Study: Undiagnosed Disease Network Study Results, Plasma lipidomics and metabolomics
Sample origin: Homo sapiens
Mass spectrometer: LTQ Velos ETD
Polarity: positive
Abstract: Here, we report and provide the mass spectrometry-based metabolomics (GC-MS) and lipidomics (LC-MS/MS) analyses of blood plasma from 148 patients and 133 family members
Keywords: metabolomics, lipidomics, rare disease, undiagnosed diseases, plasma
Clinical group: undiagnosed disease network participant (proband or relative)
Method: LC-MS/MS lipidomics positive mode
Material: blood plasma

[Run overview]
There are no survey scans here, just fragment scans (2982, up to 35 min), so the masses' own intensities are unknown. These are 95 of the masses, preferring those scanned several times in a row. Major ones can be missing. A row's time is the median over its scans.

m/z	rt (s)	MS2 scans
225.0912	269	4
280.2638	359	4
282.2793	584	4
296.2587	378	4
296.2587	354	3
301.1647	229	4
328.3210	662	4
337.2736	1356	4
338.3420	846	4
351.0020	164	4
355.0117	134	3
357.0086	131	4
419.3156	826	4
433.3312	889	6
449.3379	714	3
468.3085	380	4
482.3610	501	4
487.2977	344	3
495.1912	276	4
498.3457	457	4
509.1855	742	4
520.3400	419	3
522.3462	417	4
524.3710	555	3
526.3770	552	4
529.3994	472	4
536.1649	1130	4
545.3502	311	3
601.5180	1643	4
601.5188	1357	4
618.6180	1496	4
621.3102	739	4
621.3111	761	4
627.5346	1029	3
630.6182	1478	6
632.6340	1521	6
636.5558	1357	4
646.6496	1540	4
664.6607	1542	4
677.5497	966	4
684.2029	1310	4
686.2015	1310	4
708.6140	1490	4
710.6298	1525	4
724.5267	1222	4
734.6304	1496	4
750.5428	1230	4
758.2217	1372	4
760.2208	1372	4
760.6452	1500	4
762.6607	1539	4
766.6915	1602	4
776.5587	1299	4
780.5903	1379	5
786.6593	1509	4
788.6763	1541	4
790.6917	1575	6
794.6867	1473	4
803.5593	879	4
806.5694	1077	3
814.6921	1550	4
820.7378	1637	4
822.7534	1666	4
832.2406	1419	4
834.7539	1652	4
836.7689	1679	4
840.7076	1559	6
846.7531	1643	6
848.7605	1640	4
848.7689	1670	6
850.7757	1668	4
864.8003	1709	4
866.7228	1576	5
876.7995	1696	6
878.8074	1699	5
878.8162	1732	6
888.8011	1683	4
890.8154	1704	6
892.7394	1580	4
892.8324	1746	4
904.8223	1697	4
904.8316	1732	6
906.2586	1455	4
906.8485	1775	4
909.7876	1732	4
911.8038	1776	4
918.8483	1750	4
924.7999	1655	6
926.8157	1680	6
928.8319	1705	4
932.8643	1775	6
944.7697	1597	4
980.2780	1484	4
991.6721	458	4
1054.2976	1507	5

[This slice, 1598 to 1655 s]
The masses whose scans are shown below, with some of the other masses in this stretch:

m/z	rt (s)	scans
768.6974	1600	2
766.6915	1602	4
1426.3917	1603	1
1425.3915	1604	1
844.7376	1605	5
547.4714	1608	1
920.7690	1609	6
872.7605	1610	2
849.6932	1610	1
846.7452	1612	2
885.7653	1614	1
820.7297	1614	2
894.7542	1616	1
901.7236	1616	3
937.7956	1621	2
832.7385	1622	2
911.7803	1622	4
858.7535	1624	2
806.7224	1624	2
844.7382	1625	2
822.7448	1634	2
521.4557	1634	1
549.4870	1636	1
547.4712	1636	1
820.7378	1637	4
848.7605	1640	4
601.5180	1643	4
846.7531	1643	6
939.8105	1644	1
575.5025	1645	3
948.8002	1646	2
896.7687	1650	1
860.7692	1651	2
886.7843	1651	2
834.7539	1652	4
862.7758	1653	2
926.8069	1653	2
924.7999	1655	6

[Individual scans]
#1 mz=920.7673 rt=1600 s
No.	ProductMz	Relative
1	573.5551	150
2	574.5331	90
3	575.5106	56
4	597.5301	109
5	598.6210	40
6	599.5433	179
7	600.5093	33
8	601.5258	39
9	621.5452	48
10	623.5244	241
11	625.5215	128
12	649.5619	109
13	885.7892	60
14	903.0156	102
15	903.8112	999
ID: Tentative composition C59H102NO6+. Much of the strong signal is not assigned to this ion.

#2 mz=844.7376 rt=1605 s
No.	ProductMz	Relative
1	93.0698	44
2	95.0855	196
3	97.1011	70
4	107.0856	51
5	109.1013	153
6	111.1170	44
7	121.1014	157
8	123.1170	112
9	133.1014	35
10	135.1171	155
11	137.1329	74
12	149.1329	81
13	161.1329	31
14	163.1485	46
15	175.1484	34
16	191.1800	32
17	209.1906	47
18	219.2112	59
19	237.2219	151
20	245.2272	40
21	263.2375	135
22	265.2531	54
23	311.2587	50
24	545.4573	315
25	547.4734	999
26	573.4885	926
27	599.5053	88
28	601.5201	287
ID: Level 3: TG 50:4 | C53H94O6 | [M+NH4]+. Only the total of carbons and double bonds is known.
Peak assignments: 93.0698 = C7H9+ | 95.0855 = C7H11+ | 97.1011 = C7H13+ | 107.0856 = C8H11+ | 109.1013 = C8H13+ | 111.1170 = C8H15+ | 121.1014 = C9H13+ | 123.1170 = C9H15+ | 135.1171 = C10H15+ | 137.1329 = C10H17+ | 149.1329 = C11H17+ | 163.1485 = C12H19+ | 209.1906 = C14H25O+ | 219.2112 = C16H27+ | 237.2219 = C16H29O+ | 263.2375 = C18H31O+ | 265.2531 = C18H33O+ | 311.2587 = C19H35O3+ | 545.4573 = C35H61O4+ | 547.4734 = C35H63O4+ | 573.4885 = C37H65O4+ | 599.5053 = C39H67O4+ | 601.5201 = C39H69O4+

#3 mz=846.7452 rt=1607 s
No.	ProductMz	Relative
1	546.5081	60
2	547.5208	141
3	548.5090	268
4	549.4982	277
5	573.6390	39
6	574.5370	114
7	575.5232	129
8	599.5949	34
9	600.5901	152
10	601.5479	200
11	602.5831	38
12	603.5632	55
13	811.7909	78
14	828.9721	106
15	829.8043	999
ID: Tentative composition C53H98NO6+. What was isolated is the M+2 isotope of that ion.

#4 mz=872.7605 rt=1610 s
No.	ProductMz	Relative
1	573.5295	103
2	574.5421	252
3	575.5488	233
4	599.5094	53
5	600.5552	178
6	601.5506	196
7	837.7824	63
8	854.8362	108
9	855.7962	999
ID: The ion is C55H100NO6+. What was isolated is the M+2 isotope of that ion.

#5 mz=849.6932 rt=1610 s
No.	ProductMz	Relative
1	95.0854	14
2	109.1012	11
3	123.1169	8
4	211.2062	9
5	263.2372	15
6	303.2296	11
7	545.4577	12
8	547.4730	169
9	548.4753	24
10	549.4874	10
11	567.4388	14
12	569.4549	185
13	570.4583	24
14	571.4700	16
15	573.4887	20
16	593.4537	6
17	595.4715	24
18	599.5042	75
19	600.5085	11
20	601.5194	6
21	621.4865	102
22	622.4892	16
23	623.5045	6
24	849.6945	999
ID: Comes out with scan 2, and the two masses fit one molecule, C53H94O6, as [M+NH4]+ there and [M+Na]+ here. That would make the ion C53H94NaO6+.
Peak assignments: 95.0854 = C7H11+ | 109.1012 = C8H13+ | 123.1169 = C9H15+ | 211.2062 = C14H27O+ | 263.2372 = C18H31O+ | 303.2296 = C18H32NaO2+ | 545.4577 = C35H61O4+ | 547.4730 = C35H63O4+ | 573.4887 = C37H65O4+ | 621.4865 = C39H66NaO4+ | 849.6945 = precursor

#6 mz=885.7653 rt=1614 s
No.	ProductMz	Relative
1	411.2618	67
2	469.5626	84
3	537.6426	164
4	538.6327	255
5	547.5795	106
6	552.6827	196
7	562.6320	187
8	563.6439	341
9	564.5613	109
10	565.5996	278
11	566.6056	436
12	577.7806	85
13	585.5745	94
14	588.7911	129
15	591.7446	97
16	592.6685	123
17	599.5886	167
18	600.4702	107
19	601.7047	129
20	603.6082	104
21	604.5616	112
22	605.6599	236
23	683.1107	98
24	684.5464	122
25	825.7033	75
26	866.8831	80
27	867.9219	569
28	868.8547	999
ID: Tentative composition C55H101N2O6+. This ion alone may not settle the call.

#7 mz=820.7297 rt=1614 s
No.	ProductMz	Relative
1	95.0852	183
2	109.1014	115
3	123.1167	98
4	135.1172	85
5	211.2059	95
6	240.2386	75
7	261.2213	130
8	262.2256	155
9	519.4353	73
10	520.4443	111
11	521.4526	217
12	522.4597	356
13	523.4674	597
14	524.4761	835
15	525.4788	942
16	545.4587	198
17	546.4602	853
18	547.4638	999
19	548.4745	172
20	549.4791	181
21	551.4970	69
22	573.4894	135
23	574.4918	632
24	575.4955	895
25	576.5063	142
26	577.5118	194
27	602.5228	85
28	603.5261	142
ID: Tentative composition C51H96NO6+. What was isolated is the M+2 isotope of that ion.

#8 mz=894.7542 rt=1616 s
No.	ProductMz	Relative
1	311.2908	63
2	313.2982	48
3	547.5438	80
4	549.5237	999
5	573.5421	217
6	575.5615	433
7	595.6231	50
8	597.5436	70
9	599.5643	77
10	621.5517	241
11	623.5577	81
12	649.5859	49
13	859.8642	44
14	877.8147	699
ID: Tentative composition C57H100NO6+. Estimated probability 0.80. Class: Glycerolipids.
Peak assignments: 547.5438 = C37H71O2+ | 549.5237 = C36H69O3+ | 573.5421 = C42H69+ | 597.5436 = C37H73O5+

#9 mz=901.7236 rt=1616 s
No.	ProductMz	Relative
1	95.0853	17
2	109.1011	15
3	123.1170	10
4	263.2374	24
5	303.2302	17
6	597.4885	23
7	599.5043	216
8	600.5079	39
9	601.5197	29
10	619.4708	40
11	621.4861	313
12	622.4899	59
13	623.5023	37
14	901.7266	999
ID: Tentative composition C57H98NaO6+.
Peak assignments: 95.0853 = C7H11+ | 109.1011 = C8H13+ | 263.2374 = C18H31O+ | 303.2302 = C18H32NaO2+ | 901.7266 = precursor

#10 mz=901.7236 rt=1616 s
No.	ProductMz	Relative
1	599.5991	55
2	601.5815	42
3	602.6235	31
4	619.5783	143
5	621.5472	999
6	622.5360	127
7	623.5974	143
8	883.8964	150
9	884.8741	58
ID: Tentative composition C57H98NaO6+.
Peak assignments: 599.5991 = C38H79O4+ | 619.5783 = C42H76NaO+ | 621.5472 = C39H73O5+ | 623.5974 = C40H79O4+

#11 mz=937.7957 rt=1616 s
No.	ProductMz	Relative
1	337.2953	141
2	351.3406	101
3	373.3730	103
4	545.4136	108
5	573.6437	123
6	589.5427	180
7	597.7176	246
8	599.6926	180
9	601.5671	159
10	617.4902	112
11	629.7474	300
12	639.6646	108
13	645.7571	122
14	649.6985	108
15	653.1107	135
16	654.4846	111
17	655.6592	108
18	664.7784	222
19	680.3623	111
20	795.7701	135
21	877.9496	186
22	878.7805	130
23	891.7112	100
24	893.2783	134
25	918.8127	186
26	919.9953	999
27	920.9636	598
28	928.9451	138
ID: Tentative composition C59H105N2O6+. This ion alone may not settle the call.

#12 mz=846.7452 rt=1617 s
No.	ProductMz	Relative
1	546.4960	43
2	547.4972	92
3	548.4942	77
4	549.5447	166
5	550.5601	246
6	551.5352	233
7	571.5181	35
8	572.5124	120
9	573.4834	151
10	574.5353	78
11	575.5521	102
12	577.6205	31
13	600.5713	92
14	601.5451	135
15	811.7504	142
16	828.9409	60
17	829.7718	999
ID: The ion is C53H98NO6+. What was isolated is the M+2 isotope of that ion.

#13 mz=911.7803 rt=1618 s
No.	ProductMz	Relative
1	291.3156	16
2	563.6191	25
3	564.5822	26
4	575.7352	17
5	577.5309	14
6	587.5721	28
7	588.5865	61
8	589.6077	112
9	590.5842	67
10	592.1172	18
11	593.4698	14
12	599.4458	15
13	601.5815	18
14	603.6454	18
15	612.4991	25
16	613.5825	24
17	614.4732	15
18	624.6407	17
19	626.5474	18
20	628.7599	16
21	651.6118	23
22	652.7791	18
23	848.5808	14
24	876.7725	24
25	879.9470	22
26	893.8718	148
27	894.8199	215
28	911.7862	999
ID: Tentative composition C57H103N2O6+. This ion alone may not settle the call.

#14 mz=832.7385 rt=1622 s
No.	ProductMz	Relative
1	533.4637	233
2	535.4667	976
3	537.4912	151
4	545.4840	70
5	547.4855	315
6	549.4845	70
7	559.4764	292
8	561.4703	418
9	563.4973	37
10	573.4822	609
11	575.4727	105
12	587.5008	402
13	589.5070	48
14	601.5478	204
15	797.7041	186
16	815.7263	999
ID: The ion is C52H98NO6+.

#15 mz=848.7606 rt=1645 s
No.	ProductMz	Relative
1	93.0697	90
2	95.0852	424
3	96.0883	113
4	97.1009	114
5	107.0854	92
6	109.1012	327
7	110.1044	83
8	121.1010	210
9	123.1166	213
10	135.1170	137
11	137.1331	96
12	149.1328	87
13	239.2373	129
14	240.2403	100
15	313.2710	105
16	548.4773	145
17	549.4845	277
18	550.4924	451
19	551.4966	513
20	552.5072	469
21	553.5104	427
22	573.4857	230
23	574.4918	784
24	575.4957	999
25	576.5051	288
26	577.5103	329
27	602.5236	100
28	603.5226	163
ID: The ion is C53H100NO6+. What was isolated is the M+2 isotope of that ion.

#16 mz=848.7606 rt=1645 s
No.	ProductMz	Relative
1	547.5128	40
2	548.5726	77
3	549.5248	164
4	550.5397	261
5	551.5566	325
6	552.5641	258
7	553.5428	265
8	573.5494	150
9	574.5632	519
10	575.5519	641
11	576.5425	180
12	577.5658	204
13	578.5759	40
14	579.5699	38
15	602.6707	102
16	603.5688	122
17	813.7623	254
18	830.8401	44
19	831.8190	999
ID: Tentative composition C53H100NO6+. What was isolated is the M+2 isotope of that ion.

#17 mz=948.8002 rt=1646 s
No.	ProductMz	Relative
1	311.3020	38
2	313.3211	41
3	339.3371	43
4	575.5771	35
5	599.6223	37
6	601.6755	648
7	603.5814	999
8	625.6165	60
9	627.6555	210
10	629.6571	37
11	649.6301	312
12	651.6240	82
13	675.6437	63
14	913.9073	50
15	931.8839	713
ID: Tentative composition C61H106NO6+.

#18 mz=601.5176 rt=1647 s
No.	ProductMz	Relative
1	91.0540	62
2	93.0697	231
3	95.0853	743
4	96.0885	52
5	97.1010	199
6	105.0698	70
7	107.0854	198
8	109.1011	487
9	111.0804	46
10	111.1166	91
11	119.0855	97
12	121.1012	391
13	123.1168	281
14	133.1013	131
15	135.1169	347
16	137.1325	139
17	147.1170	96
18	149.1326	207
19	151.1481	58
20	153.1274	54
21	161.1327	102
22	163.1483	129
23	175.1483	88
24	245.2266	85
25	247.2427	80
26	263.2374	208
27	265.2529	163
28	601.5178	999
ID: Likely formula C39H70O5 ([M+H-H2O]+, ion C39H69O4+). Estimated probability 0.84.
Peak assignments: 91.0540 = C7H7+ | 93.0697 = C7H9+ | 95.0853 = C7H11+ | 97.1010 = C7H13+ | 105.0698 = C8H9+ | 107.0854 = C8H11+ | 109.1011 = C8H13+ | 111.0804 = C7H11O+ | 111.1166 = C8H15+ | 119.0855 = C9H11+ | 121.1012 = C9H13+ | 123.1168 = C9H15+ | 133.1013 = C10H13+ | 135.1169 = C10H15+ | 137.1325 = C10H17+ | 147.1170 = C11H15+ | 149.1326 = C11H17+ | 151.1481 = C11H19+ | 153.1274 = C10H17O+ | 161.1327 = C12H17+ | 163.1483 = C12H19+ | 175.1483 = C13H19+ | 245.2266 = C18H29+ | 247.2427 = C18H31+ | 263.2374 = C18H31O+ | 265.2529 = C18H33O+ | 601.5178 = precursor

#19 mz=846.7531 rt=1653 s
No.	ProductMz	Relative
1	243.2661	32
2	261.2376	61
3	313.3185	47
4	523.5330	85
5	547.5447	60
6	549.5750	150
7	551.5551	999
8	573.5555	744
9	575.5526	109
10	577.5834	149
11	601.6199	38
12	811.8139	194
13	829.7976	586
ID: Tentative composition C53H100NO6+.

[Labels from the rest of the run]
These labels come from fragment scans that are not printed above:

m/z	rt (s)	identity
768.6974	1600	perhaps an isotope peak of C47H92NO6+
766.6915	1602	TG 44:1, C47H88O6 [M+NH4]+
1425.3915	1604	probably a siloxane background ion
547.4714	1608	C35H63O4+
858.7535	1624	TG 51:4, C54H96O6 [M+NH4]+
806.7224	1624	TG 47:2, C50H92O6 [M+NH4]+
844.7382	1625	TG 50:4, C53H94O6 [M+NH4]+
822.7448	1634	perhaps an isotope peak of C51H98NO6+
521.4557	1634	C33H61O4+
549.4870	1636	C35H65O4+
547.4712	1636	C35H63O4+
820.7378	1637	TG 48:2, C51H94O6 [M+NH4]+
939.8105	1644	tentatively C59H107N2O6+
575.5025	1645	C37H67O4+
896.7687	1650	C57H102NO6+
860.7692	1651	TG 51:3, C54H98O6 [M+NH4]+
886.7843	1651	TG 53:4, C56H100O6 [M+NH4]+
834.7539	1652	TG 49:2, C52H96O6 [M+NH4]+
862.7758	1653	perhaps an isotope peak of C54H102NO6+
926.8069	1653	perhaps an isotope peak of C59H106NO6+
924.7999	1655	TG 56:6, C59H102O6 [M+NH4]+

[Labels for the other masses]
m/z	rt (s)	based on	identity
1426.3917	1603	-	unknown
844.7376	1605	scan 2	TG 50:4, C53H94O6 [M+NH4]+
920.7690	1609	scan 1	tentatively C59H102NO6+ (the spectrum may be mixed)
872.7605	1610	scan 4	perhaps an isotope peak of C55H100NO6+
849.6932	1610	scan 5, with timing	probably [M+Na]+ of the molecule that gives 844.7376 (TG 50:4)
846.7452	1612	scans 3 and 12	perhaps an isotope peak of C53H98NO6+
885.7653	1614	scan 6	tentatively C55H101N2O6+
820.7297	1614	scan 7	perhaps an isotope peak of C51H96NO6+
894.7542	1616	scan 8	tentatively C57H100NO6+
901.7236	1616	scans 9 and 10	tentatively C57H98NaO6+
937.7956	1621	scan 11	tentatively C59H105N2O6+
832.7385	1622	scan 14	probably C52H98NO6+
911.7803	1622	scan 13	tentatively C57H103N2O6+
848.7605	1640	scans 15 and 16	perhaps an isotope peak of C53H100NO6+
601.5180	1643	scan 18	probably C39H70O5 [M+H-H2O]+
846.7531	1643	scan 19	tentatively C53H100NO6+
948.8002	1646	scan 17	tentatively C61H106NO6+

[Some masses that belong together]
- At 1605 s, 2 masses probably come from one molecule, TG 50:4 (C53H94O6): 844.7376 [M+NH4]+ and 849.6932 [M+Na]+.